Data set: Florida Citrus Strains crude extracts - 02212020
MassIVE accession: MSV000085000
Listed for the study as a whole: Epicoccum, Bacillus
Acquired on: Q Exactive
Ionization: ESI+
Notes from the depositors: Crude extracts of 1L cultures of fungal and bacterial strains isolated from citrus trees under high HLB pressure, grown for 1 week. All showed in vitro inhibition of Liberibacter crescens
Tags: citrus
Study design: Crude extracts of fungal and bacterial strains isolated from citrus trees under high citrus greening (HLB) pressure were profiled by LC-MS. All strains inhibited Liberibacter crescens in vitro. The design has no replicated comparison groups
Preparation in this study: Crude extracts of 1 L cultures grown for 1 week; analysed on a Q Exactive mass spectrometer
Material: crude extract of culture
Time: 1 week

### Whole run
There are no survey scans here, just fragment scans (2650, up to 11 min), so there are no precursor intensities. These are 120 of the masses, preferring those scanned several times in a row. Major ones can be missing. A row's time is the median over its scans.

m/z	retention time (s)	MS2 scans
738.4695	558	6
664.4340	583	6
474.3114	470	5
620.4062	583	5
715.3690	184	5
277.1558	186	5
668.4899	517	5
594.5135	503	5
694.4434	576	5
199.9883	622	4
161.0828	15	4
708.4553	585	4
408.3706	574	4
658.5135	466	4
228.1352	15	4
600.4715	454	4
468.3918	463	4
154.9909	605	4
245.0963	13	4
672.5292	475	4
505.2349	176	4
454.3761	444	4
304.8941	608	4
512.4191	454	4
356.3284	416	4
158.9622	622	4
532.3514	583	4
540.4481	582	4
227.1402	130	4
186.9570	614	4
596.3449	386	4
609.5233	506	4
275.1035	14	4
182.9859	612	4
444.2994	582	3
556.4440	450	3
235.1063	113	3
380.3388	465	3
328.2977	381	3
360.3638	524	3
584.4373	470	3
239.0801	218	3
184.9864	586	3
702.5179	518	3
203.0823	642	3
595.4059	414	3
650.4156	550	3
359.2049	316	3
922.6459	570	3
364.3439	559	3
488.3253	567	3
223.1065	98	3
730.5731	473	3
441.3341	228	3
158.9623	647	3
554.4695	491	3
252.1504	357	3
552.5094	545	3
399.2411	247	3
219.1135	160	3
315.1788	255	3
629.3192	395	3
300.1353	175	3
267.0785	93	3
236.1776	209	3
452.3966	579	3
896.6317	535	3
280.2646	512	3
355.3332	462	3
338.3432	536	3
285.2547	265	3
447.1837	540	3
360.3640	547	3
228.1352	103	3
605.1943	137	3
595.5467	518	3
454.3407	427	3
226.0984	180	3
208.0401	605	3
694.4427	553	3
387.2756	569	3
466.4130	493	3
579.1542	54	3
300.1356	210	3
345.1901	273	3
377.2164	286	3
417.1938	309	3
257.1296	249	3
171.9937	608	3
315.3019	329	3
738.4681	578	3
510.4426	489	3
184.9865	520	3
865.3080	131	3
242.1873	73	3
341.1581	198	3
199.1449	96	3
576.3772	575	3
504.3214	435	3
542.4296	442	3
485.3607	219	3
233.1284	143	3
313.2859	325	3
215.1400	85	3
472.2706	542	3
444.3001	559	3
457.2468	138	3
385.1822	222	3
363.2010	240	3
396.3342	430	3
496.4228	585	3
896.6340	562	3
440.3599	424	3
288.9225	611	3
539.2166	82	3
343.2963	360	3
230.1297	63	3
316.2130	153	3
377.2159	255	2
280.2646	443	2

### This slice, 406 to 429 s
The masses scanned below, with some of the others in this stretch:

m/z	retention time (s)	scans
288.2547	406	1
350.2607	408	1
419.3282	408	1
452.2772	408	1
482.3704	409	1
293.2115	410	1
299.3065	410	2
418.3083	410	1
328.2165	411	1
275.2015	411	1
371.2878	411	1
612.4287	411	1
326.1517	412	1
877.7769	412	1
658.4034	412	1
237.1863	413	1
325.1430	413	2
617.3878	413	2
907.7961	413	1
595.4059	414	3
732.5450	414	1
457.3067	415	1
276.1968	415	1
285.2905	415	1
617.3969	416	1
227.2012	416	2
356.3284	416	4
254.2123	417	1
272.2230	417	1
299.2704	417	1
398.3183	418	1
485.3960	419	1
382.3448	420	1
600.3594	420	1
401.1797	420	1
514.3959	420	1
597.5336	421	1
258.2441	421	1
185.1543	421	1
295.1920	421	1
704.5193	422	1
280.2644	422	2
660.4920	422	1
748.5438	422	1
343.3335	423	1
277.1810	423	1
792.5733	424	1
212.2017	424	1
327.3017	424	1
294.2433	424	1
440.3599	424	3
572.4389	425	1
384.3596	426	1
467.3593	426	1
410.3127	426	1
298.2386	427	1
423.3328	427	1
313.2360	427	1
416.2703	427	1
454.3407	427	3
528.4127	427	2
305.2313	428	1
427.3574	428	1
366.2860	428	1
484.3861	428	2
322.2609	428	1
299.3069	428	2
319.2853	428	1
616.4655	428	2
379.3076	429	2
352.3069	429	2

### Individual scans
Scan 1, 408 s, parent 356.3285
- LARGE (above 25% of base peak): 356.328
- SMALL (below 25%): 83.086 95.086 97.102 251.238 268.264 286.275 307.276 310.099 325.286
C20H42N3O2+; most likely C20H41N3O2 as [M+H]+. No structure assigned.
Fragment ions:
  356.328 C20H42N3O2+ (precursor)
  325.286 C19H37N2O2+ (loss of CH5N)
  307.276 C19H35N2O+
  286.275 C17H36NO2+ (loss of C3H6N2)
  268.264 C17H34NO+ (loss of C3H8N2O)
  251.238 C17H31O+
  97.102 C7H13+
  95.086 C7H11+
  83.086 C6H11+

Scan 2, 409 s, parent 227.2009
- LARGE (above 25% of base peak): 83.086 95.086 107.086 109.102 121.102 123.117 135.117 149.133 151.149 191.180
C14H27O2+; most likely C14H26O2 as [M+H]+. No structure assigned.
Fragment ions:
  191.180 C14H23+ (loss of 2 H2O)
  151.149 C11H19+ (loss of C3H8O2)
  149.133 C11H17+
  123.117 C9H15+
  121.102 C9H13+
  109.102 C8H13+
  107.086 C8H11+
  95.086 C7H11+
  83.086 C6H11+

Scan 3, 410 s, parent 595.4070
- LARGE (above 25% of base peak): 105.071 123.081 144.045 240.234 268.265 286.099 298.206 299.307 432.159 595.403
Possibly a dimer of the ion at 298.206. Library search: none. No confident formula. Small ions: 123.081 C8H11O+, 105.071 C8H9+.

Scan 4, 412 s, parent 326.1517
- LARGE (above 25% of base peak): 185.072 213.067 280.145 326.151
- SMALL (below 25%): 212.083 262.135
C18H20N3O3+; most likely C18H19N3O3 as [M+H]+. No structure assigned.
Fragment ions:
  326.151 C18H20N3O3+ (precursor)
  280.145 C17H18N3O+ (loss of CH2O2)
  262.135 C17H16N3+ (loss of CH2O2 + H2O)
  213.067 C12H9N2O2+
  212.083 C12H10N3O+
  185.072 C11H9N2O+
Chance of each structure for C18H19N3O3 [M+H]+:
  CCC(C)C(NC(=O)c1cc2c(cn1)[nH]c1ccccc12)C(=O)O 5%
  CC(C)CC(NC(=O)c1nccc2c1[nH]c1ccccc12)C(=O)O (in silico) 4%
  CC(C)CC(NC(=O)c1cc2c(cn1)[nH]c1ccccc12)C(=O)O 3%
  none of these 88%

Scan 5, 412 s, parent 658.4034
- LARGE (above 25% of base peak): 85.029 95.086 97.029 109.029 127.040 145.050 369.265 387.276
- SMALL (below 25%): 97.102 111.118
C30H60NO14+; most likely C30H56O14 as [M+NH4]+. No structure assigned.
Fragment ions:
  387.276 C21H39O6+
  145.050 C6H9O4+
  127.040 C6H7O3+
  111.118 C8H15+
  109.029 C6H5O2+
  97.102 C7H13+
  97.029 C5H5O2+
  95.086 C7H11+
  85.029 C4H5O2+

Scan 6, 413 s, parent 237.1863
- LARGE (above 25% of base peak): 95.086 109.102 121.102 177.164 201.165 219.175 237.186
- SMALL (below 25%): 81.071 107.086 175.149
The ion is C15H25O2+.
Fragment ions:
  237.186 C15H25O2+ (precursor)
  219.175 C15H23O+ (loss of H2O)
  201.165 C15H21+ (loss of 2 H2O)
  177.164 C13H21+ (loss of C2H4O2)
  175.149 C13H19+ (loss of C2H6O2)
  121.102 C9H13+
  109.102 C8H13+
  107.086 C8H11+
  95.086 C7H11+
  81.071 C6H9+

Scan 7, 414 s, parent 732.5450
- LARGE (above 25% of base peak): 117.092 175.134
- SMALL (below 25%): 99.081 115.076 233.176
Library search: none. Ranked ion formulas (unconfirmed): C43H74NO8+ 0.68. Top candidate: [M+H]+ of C43H73NO8. Assuming C43H74NO8+: assigned ions: 233.176 C12H25O4+, 175.134 C9H19O3+, 117.092 C6H13O2+, 115.076 C6H11O2+, 99.081 C6H11O+.

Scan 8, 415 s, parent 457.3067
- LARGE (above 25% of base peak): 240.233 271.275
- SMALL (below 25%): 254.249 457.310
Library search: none. Ranked ion formulas (unconfirmed): C27H41N2O4+ 0.23.

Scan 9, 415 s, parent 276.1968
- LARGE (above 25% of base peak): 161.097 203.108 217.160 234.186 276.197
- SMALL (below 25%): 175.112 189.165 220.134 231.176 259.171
The ion is C17H26NO2+.
Fragment ions:
  276.197 C17H26NO2+ (precursor)
  259.171 C17H23O2+ (loss of NH3)
  234.186 C15H24NO+ (loss of C2H2O)
  231.176 C16H23O+ (loss of CH3NO)
  220.134 C13H18NO2+ (loss of C4H8)
  217.160 C15H21O+ (loss of C2H5NO)
  203.108 C13H15O2+ (loss of C4H11N)
  189.165 C14H21+ (loss of C3H5NO2)
  175.112 C12H15O+
  161.097 C11H13O+

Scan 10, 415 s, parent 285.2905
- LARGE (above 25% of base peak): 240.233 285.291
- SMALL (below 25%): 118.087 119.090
Likely N-[3-(Dimethylamino)propyl]dodecanamide, CCCCCCCCCCCC(=O)NCCCN(C)C or a close isomer (C17H36N2O, [M+H]+). Likely class: Fatty Acyls.
Fragment ions:
  285.291 C17H37N2O+ (precursor)
  240.233 C15H30NO+ (loss of C2H7N)

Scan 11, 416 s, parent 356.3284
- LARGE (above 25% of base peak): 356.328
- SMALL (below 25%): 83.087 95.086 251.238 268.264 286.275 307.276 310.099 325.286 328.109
C20H42N3O2+; most likely C20H41N3O2 as [M+H]+. No structure assigned.
Fragment ions:
  356.328 C20H42N3O2+ (precursor)
  325.286 C19H37N2O2+ (loss of CH5N)
  307.276 C19H35N2O+
  286.275 C17H36NO2+ (loss of C3H6N2)
  268.264 C17H34NO+ (loss of C3H8N2O)
  251.238 C17H31O+
  95.086 C7H11+
  83.087 C6H11+

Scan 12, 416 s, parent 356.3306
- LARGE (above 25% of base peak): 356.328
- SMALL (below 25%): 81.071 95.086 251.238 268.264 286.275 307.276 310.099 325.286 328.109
C20H42N3O2+; most likely C20H41N3O2 as [M+H]+. No structure assigned.
Fragment ions:
  356.328 C20H42N3O2+ (precursor)
  325.286 C19H37N2O2+ (loss of CH5N)
  307.276 C19H35N2O+
  286.275 C17H36NO2+ (loss of C3H6N2)
  268.264 C17H34NO+ (loss of C3H8N2O)
  251.238 C17H31O+
  95.086 C7H11+
  81.071 C6H9+

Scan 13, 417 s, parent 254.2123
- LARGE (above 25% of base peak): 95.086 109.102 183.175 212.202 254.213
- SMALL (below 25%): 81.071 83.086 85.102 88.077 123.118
The ion is C15H28NO2+.
Fragment ions:
  254.213 C15H28NO2+ (precursor)
  212.202 C13H26NO+ (loss of C2H2O)
  183.175 C12H23O+ (loss of C3H5NO)
  123.118 C9H15+
  109.102 C8H13+
  95.086 C7H11+
  85.102 C6H13+
  83.086 C6H11+
  81.071 C6H9+

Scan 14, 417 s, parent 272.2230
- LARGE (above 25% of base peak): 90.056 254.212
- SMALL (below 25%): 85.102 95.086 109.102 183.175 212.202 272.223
The ion is C15H30NO3+. Likely class: Carboxylic acids and derivatives.
Fragment ions:
  272.223 C15H30NO3+ (precursor)
  254.212 C15H28NO2+ (loss of H2O)
  212.202 C13H26NO+ (loss of C2H4O2)
  183.175 C12H23O+ (loss of C3H7NO2)
  109.102 C8H13+
  95.086 C7H11+
  90.056 C3H8NO2+
  85.102 C6H13+

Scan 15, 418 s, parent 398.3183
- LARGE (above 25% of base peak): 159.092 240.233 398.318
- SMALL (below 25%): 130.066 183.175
C25H40N3O+; most likely C25H39N3O as [M+H]+. No structure assigned.
Fragment ions:
  398.318 C25H40N3O+ (precursor)
  240.233 C15H30NO+
  183.175 C12H23O+
  159.092 C10H11N2+
  130.066 C9H8N+

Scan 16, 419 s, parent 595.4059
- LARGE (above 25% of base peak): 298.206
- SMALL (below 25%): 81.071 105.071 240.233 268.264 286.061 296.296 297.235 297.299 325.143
Possibly a dimer of the ion at 298.206. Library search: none. No confident formula. Small ions: 105.071 C8H9+, 81.071 C6H9+.

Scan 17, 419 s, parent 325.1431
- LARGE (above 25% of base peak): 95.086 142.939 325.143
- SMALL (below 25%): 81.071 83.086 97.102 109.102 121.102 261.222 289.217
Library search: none. No confident formula. Small ions: 121.102 C9H13+, 109.102 C8H13+, 97.102 C7H13+, 95.086 C7H11+, 83.086 C6H11+, 81.071 C6H9+.

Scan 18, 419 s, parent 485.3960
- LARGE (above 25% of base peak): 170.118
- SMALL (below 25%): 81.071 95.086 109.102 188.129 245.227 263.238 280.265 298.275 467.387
The ion is C27H53N2O5+.
Fragment ions:
  467.387 C27H51N2O4+ (loss of H2O)
  298.275 C18H36NO2+
  280.265 C18H34NO+
  263.238 C18H31O+
  245.227 C18H29+
  188.129 C9H18NO3+
  170.118 C9H16NO2+
  109.102 C8H13+
  95.086 C7H11+
  81.071 C6H9+

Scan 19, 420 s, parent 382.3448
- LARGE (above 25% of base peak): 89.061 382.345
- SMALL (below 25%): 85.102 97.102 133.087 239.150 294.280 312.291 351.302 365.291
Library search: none. No confident formula. Small ions: 133.087 C6H13O3+, 97.102 C7H13+, 89.061 C4H9O2+, 85.102 C6H13+. Possible markers: 133.087 (polyethylene glycol unit), 89.061 (polyethylene glycol unit).

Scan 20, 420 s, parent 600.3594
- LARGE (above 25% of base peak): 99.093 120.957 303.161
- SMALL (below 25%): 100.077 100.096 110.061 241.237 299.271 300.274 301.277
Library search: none. No confident formula. Small ions: 110.061 C6H8NO+, 100.077 C5H10NO+, 99.093 C5H11N2+.

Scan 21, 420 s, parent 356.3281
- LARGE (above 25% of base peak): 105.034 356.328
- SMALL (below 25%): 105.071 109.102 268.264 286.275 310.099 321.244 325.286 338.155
C20H42N3O2+; most likely C20H41N3O2 as [M+H]+. No structure assigned. A better scan would help confirm this.
Fragment ions:
  356.328 C20H42N3O2+ (precursor)
  325.286 C19H37N2O2+ (loss of CH5N)
  286.275 C17H36NO2+ (loss of C3H6N2)
  268.264 C17H34NO+ (loss of C3H8N2O)
  109.102 C8H13+
  105.071 C8H9+
  105.034 C7H5O+

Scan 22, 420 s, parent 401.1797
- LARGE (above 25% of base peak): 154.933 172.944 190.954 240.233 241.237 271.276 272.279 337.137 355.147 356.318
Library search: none. No confident formula.

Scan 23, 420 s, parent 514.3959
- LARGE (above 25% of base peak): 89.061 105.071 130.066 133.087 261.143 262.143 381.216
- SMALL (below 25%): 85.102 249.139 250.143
Tentative composition C25H56NO9+. A better scan would help confirm this.
Fragment ions:
  133.087 C6H13O3+
  105.071 C8H9+
  89.061 C4H9O2+
  85.102 C6H13+

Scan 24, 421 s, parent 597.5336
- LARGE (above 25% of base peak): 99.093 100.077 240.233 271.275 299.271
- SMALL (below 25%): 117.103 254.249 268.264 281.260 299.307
C34H69N4O4+; most likely C17H34N2O2 as [2M+H]+. No structure assigned. This ion alone may not settle the call.
Fragment ions:
  299.307 C18H39N2O+
  299.271 C17H35N2O2+
  281.260 C17H33N2O+
  271.275 C16H35N2O+
  268.264 C17H34NO+
  254.249 C16H32NO+
  240.233 C15H30NO+
  117.103 C5H13N2O+
  100.077 C5H10NO+
  99.093 C5H11N2+

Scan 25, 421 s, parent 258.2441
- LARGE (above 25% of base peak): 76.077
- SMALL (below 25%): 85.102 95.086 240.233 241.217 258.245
C15H31NO2, seen as [M+H]+. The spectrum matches Lauric isopropanolamide, C(CC)CCCCCCCCC(=O)NCC(C)O (MSI level 2). Branching and double-bond position are not determined by this spectrum.
Fragment ions:
  258.245 C15H32NO2+ (precursor)
  241.217 C15H29O2+ (loss of NH3)
  240.233 C15H30NO+ (loss of H2O)
  95.086 C7H11+
  85.102 C6H13+
  76.077 C3H10NO+

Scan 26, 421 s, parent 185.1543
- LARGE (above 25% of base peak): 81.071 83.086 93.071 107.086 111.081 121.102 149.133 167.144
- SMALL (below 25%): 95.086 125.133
delta-Undecalactone, C11H20O2, [M+H]+, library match (level 2). SMILES C1(=O)CCCC(CCCCCC)O1 The spectrum does not separate it from gamma-Undecalactone (CCCCCCCC1CCC(=O)O1). (Organoheterocyclic compounds / Lactones).
Fragment ions:
  167.144 C11H19O+ (loss of H2O)
  149.133 C11H17+ (loss of 2 H2O)
  121.102 C9H13+
  111.081 C7H11O+ (loss of C4H10O)
  107.086 C8H11+
  95.086 C7H11+ (loss of C4H10O2)
  93.071 C7H9+
  83.086 C6H11+
  81.071 C6H9+

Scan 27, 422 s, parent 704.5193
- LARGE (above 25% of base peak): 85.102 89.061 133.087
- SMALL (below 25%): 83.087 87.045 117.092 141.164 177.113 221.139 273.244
Tentatively CCCCCCCCCCOCCOCCOCCOCCOCCOCCOCCOCCOCCOCCOCCOCCO or a related isomer (C34H70O13, [M+NH4]+).
Fragment ions:
  273.244 C16H33O3+
  221.139 C10H21O5+
  177.113 C8H17O4+
  141.164 C10H21+
  133.087 C6H13O3+
  117.092 C6H13O2+
  89.061 C4H9O2+
  87.045 C4H7O2+
  85.102 C6H13+
  83.087 C6H11+

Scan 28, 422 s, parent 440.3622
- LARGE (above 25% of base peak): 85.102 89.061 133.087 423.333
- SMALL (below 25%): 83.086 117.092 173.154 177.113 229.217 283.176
C22H50NO7+; most likely C22H46O7 as [M+NH4]+. No structure assigned.
Fragment ions:
  423.333 C22H47O7+ (loss of NH3)
  283.176 C12H27O7+
  229.217 C14H29O2+
  177.113 C8H17O4+
  173.154 C10H21O2+
  133.087 C6H13O3+
  117.092 C6H13O2+
  89.061 C4H9O2+
  85.102 C6H13+
  83.086 C6H11+
Chance of each structure for C22H46O7 [M+NH4]+:
  CCCCCCCCCCOCCOCCOCCOCCOCCOCCO 45%
  CC(C)CCCCCCCOCCOCCOCCOCCOCCOCCO 6%
  none of these 49%

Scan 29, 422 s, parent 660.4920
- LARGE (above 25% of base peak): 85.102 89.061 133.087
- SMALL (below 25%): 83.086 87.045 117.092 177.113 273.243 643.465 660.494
Tentatively CCCCCCCCCCOCCOCCOCCOCCOCCOCCOCCOCCOCCOCCOCCO or a related isomer (C32H66O12, [M+NH4]+). Likely class: Organooxygen compounds.
Fragment ions:
  660.494 C32H70NO12+ (precursor)
  643.465 C32H67O12+ (loss of NH3)
  273.243 C16H33O3+
  177.113 C8H17O4+
  133.087 C6H13O3+
  117.092 C6H13O2+
  89.061 C4H9O2+
  87.045 C4H7O2+
  85.102 C6H13+
  83.086 C6H11+

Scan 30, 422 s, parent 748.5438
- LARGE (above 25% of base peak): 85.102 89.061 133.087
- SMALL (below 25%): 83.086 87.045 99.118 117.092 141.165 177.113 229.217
Tentatively CCCCCCCCCCOCCOCCOCCOCCOCCOCCOCCOCCOCCOCCOCCOCCOCCO or a related isomer (C36H74O14, [M+NH4]+). Likely class: Organooxygen compounds.
Fragment ions:
  229.217 C14H29O2+
  177.113 C8H17O4+
  141.165 C10H21+
  133.087 C6H13O3+
  117.092 C6H13O2+
  99.118 C7H15+
  89.061 C4H9O2+
  87.045 C4H7O2+
  85.102 C6H13+
  83.086 C6H11+

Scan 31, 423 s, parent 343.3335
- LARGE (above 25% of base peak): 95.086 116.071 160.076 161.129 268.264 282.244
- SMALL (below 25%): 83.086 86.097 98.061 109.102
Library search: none. Ranked ion formulas (unconfirmed): C20H43N2O2+ 0.53. Top candidate: [M+H]+ of C20H42N2O2. Assuming C20H43N2O2+: assigned product ions: 268.264 C17H34NO+, 161.129 C7H17N2O2+, 116.071 C5H10NO2+, 109.102 C8H13+, 98.061 C5H8NO+, 95.086 C7H11+, 86.097 C5H12N+, 83.086 C6H11+.

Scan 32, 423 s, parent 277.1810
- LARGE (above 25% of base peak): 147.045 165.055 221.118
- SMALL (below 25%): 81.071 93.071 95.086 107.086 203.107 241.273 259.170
The ion is C17H25O3+.
Fragment ions:
  259.170 C17H23O2+ (loss of H2O)
  221.118 C13H17O3+ (loss of C4H8)
  203.107 C13H15O2+ (loss of C4H10O)
  165.055 C9H9O3+
  147.045 C9H7O2+
  107.086 C8H11+
  95.086 C7H11+
  93.071 C7H9+
  81.071 C6H9+

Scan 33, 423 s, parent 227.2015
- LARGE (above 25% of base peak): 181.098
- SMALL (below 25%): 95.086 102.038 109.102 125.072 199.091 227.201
The ion is C14H27O2+. A better scan would help confirm this. Some main peaks are unassigned, so the spectrum may be mixed.

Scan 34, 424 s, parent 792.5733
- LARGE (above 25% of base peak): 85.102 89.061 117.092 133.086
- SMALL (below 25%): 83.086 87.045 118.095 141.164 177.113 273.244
Tentatively CCCCCCCCCCOCCOCCOCCOCCOCCOCCOCCOCCOCCOCCOCCOCCOCCOCCO or a related isomer (C38H78O15, [M+NH4]+). Likely class: Organooxygen compounds.
Fragment ions:
  273.244 C16H33O3+
  177.113 C8H17O4+
  141.164 C10H21+
  133.086 C6H13O3+
  117.092 C6H13O2+
  89.061 C4H9O2+
  87.045 C4H7O2+
  85.102 C6H13+
  83.086 C6H11+

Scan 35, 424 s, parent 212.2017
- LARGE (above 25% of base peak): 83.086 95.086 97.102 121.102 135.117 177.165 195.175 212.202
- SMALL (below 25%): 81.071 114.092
The ion is C13H26NO+.
Fragment ions:
  212.202 C13H26NO+ (precursor)
  195.175 C13H23O+ (loss of NH3)
  177.165 C13H21+ (loss of H2O + NH3)
  135.117 C10H15+
  114.092 C6H12NO+ (loss of C7H14)
  97.102 C7H13+
  95.086 C7H11+
  83.086 C6H11+
  81.071 C6H9+

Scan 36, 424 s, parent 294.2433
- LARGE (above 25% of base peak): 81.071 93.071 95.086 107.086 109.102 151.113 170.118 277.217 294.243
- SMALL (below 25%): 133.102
A weak lead: FA 18:3;O amide, C18H31NO2, [M+H]+.
Fragment ions:
  294.243 C18H32NO2+ (precursor)
  277.217 C18H29O2+ (loss of NH3)
  170.118 C9H16NO2+
  151.113 C10H15O+
  133.102 C10H13+
  109.102 C8H13+
  107.086 C8H11+
  95.086 C7H11+
  93.071 C7H9+
  81.071 C6H9+

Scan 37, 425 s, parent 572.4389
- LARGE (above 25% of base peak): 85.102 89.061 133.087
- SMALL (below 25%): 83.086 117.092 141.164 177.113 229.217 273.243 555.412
Tentatively CCCCCCCCCCOCCOCCOCCOCCOCCOCCOCCOCCOCCO or a related isomer (C28H58O10, [M+NH4]+). Likely class: Organooxygen compounds.
Fragment ions:
  555.412 C28H59O10+ (loss of NH3)
  273.243 C16H33O3+
  229.217 C14H29O2+
  177.113 C8H17O4+
  141.164 C10H21+
  133.087 C6H13O3+
  117.092 C6H13O2+
  89.061 C4H9O2+
  85.102 C6H13+
  83.086 C6H11+

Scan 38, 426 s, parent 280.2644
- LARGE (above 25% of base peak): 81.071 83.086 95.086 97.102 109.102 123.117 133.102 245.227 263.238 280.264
The ion is C18H34NO+. Likely class: Fatty Acyls. Possibly formed in the source.
Fragment ions:
  280.264 C18H34NO+ (precursor)
  263.238 C18H31O+ (loss of NH3)
  245.227 C18H29+ (loss of H2O + NH3)
  133.102 C10H13+
  123.117 C9H15+
  109.102 C8H13+
  97.102 C7H13+
  95.086 C7H11+
  83.086 C6H11+
  81.071 C6H9+

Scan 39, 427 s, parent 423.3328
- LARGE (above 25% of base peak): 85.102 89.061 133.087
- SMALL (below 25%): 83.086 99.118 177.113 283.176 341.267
Appears at about the same time as scan 28, and the two masses fit one molecule, C22H46O7, as [M+NH4]+ there and [M+H]+ here. Tentatively CCCCCCCCCCOCCOCCOCCOCCOCCOCCO or a related isomer (C22H46O7, [M+H]+). Likely class: Organooxygen compounds.
Fragment ions:
  283.176 C12H27O7+
  177.113 C8H17O4+
  133.087 C6H13O3+
  99.118 C7H15+
  89.061 C4H9O2+
  85.102 C6H13+
  83.086 C6H11+

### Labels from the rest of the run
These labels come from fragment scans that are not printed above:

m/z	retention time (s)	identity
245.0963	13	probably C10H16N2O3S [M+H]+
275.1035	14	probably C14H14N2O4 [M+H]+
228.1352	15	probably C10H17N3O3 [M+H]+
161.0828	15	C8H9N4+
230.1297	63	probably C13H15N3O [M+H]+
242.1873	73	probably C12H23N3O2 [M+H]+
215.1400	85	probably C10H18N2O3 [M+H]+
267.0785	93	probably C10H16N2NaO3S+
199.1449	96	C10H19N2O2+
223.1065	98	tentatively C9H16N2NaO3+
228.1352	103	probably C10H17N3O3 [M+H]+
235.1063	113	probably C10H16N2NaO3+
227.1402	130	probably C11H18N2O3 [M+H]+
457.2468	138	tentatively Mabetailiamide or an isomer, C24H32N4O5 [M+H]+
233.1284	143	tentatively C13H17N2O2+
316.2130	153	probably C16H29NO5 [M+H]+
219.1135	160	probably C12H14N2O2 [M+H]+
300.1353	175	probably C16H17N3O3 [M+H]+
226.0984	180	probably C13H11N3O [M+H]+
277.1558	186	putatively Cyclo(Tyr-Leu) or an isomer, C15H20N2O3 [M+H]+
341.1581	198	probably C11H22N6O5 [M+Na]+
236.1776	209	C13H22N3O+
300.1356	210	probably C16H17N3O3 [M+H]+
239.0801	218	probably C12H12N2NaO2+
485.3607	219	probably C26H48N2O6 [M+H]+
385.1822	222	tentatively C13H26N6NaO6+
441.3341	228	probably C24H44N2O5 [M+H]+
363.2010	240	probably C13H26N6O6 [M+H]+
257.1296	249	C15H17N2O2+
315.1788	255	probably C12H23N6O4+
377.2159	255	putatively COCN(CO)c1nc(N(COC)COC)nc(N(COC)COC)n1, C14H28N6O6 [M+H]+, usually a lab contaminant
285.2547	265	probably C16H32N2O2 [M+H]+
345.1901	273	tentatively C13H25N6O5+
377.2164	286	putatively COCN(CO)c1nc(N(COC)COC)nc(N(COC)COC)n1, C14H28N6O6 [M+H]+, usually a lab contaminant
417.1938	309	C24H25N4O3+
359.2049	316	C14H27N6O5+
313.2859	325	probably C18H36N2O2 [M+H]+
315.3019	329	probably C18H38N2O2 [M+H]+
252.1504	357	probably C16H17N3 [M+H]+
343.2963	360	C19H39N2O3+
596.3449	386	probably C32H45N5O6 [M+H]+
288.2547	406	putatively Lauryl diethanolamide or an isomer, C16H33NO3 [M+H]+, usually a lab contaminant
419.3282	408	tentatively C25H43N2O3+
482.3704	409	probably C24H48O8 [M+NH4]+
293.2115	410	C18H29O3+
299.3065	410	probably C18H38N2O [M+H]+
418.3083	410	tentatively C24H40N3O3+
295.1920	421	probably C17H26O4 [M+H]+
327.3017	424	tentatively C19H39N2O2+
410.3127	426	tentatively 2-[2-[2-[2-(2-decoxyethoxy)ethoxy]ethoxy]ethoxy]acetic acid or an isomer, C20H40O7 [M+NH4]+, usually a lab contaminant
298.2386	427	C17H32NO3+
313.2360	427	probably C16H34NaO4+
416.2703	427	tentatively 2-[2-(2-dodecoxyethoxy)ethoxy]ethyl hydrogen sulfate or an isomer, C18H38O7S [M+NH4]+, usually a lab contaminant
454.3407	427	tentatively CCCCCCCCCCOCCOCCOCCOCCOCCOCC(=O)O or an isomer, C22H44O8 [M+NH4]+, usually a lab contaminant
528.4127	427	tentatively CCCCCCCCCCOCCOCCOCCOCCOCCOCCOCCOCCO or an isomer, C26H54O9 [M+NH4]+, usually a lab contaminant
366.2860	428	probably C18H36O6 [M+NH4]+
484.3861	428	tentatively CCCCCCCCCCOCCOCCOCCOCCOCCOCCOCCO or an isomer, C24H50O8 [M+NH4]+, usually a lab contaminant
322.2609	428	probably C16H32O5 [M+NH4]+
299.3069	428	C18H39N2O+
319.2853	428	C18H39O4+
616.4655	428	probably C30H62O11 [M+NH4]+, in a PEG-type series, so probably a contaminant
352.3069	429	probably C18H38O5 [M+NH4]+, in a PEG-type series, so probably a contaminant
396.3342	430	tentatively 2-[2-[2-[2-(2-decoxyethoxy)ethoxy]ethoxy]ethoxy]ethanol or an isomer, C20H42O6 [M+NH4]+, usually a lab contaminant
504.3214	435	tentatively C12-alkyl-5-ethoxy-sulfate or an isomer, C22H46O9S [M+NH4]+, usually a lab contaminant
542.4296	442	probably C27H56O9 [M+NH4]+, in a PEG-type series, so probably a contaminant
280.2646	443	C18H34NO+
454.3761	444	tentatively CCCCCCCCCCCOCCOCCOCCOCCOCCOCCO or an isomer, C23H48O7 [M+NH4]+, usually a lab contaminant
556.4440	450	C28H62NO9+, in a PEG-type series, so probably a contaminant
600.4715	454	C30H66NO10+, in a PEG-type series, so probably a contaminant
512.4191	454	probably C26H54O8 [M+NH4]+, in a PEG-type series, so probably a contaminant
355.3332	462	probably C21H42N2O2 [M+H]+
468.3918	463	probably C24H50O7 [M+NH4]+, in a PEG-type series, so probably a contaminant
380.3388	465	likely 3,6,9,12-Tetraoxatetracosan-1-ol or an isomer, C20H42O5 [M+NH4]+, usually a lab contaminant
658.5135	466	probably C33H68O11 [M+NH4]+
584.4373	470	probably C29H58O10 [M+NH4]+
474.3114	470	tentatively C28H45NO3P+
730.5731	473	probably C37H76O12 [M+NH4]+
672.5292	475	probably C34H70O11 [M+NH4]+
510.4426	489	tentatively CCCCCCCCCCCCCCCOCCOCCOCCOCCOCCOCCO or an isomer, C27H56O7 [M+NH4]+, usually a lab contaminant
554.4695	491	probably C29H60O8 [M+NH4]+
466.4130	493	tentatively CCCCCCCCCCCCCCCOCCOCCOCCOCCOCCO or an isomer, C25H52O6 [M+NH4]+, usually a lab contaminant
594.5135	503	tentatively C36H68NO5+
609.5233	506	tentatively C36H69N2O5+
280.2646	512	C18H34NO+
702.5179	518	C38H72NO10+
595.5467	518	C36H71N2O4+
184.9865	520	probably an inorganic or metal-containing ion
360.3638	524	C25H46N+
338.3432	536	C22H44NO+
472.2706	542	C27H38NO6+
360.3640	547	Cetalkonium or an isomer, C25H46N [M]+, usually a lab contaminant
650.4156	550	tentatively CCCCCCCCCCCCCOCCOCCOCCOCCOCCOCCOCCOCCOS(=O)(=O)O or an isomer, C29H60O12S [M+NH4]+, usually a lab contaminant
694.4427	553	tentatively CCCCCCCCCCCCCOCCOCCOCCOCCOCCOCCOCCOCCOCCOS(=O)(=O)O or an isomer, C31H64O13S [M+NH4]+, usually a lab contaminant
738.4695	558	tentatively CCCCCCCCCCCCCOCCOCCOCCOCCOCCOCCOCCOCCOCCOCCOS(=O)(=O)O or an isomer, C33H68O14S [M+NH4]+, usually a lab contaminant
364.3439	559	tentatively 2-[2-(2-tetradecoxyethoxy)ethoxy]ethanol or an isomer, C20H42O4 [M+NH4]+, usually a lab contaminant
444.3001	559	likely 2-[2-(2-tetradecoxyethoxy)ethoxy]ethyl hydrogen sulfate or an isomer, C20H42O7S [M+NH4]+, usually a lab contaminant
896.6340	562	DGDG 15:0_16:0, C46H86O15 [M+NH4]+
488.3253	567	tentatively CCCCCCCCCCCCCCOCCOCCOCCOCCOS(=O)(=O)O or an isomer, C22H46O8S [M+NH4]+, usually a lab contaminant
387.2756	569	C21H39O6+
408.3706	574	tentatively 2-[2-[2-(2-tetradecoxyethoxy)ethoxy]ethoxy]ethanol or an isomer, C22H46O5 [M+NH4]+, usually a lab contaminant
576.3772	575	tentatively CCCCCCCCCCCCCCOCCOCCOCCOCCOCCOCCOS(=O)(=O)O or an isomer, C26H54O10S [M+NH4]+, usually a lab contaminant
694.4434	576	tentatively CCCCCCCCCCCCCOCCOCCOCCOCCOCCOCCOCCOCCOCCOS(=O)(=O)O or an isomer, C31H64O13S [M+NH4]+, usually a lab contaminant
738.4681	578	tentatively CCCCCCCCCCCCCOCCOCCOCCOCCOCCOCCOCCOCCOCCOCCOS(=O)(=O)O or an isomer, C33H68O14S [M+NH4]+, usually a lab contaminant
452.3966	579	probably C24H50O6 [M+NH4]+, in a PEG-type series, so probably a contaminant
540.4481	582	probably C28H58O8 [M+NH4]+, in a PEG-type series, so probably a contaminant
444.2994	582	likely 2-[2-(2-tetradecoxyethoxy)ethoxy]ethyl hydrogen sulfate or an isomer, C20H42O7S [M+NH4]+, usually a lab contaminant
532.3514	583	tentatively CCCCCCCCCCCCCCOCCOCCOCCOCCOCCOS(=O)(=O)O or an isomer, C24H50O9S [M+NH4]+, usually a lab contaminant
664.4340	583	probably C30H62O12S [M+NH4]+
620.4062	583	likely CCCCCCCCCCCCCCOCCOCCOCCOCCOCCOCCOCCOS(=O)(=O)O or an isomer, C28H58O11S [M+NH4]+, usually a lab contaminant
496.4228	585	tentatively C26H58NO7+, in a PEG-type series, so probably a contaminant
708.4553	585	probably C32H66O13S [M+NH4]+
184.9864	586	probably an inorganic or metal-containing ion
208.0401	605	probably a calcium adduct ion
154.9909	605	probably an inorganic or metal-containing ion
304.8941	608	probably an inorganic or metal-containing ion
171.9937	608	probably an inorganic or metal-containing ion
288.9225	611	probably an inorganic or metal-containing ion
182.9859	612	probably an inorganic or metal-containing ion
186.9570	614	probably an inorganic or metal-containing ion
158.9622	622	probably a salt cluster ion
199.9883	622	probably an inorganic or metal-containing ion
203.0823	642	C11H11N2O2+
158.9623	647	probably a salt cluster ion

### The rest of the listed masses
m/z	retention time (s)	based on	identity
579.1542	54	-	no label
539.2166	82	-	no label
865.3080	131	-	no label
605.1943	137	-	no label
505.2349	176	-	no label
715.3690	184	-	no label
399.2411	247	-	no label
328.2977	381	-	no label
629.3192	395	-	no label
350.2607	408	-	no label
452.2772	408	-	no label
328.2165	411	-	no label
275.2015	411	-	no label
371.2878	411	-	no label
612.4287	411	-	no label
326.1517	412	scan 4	probably C18H19N3O3 [M+H]+
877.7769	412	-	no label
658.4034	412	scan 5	probably C30H56O14 [M+NH4]+
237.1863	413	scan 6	C15H25O2+
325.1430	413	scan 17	no label
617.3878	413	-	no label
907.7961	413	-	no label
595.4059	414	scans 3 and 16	no label
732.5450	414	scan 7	no label
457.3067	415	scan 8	no label
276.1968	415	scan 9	C17H26NO2+
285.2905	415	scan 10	likely N-[3-(Dimethylamino)propyl]dodecanamide or an isomer, C17H36N2O [M+H]+, usually a lab contaminant
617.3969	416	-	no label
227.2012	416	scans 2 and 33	probably C14H26O2 [M+H]+
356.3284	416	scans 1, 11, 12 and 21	probably C20H41N3O2 [M+H]+
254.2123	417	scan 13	C15H28NO2+
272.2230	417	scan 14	C15H30NO3+
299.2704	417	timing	probably [M+H]+ of the molecule that gives 597.5336 (C17H34N2O2)
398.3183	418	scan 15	probably C25H39N3O [M+H]+
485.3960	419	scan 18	C27H53N2O5+
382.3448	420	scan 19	no label
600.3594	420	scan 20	no label
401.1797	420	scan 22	no label
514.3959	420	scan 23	tentatively C25H56NO9+
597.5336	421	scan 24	probably C17H34N2O2 [2M+H]+
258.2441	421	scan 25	putatively Lauric isopropanolamide or an isomer, C15H31NO2 [M+H]+
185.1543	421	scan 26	putatively delta-Undecalactone or an isomer, C11H20O2 [M+H]+
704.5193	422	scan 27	tentatively CCCCCCCCCCOCCOCCOCCOCCOCCOCCOCCOCCOCCOCCOCCOCCO or an isomer, C34H70O13 [M+NH4]+, usually a lab contaminant
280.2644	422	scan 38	C18H34NO+
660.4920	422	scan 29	tentatively CCCCCCCCCCOCCOCCOCCOCCOCCOCCOCCOCCOCCOCCOCCO or an isomer, C32H66O12 [M+NH4]+, usually a lab contaminant
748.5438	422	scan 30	tentatively CCCCCCCCCCOCCOCCOCCOCCOCCOCCOCCOCCOCCOCCOCCOCCOCCO or an isomer, C36H74O14 [M+NH4]+, usually a lab contaminant
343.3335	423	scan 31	no label
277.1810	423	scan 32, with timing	probably [M+H-H2O]+ of the molecule that gives 295.1920 (C17H26O4)
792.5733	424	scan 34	tentatively CCCCCCCCCCOCCOCCOCCOCCOCCOCCOCCOCCOCCOCCOCCOCCOCCOCCO or an isomer, C38H78O15 [M+NH4]+, usually a lab contaminant
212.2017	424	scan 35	C13H26NO+
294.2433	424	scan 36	tentatively FA 18:3;O amide, C18H31NO2 [M+H]+
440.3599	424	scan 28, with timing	probably [M+NH4]+ of the molecule that gives 423.3328 (tentatively CCCCCCCCCCOCCOCCOCCOCCOCCOCCO or an isomer), usually a lab contaminant
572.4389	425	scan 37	tentatively CCCCCCCCCCOCCOCCOCCOCCOCCOCCOCCOCCOCCO or an isomer, C28H58O10 [M+NH4]+, usually a lab contaminant
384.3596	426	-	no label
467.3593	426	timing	probably [M+H]+ of the molecule that gives 484.3861 (tentatively CCCCCCCCCCOCCOCCOCCOCCOCCOCCOCCO or an isomer), usually a lab contaminant
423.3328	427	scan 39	tentatively CCCCCCCCCCOCCOCCOCCOCCOCCOCCO or an isomer, C22H46O7 [M+H]+, usually a lab contaminant
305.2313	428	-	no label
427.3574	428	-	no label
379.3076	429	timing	probably [M+H]+ of the molecule that gives 396.3342 (C20H42O6), usually a lab contaminant
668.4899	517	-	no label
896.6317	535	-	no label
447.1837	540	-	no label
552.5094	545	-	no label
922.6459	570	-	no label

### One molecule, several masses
- At 421 s, 2 masses probably come from one molecule, C17H34N2O2: 597.5336 [2M+H]+ and 299.2704 [M+H]+.
- At 421 s, 2 masses probably come from one molecule, C17H26O4: 295.1920 [M+H]+ and 277.1810 [M+H-H2O]+.
- At 427 s, 2 masses probably come from one molecule, tentatively CCCCCCCCCCOCCOCCOCCOCCOCCOCCO or an isomer (C22H46O7), usually a lab contaminant: 423.3328 [M+H]+ and 440.3599 [M+NH4]+.
- At 428 s, 2 masses probably come from one molecule, tentatively CCCCCCCCCCOCCOCCOCCOCCOCCOCCOCCO or an isomer (C24H50O8), usually a lab contaminant: 484.3861 [M+NH4]+ and 467.3593 [M+H]+.
- At 430 s, 2 masses probably come from one molecule, tentatively 2-[2-[2-[2-(2-decoxyethoxy)ethoxy]ethoxy]ethoxy]ethanol or an isomer (C20H42O6), usually a lab contaminant: 396.3342 [M+NH4]+ and 379.3076 [M+H]+.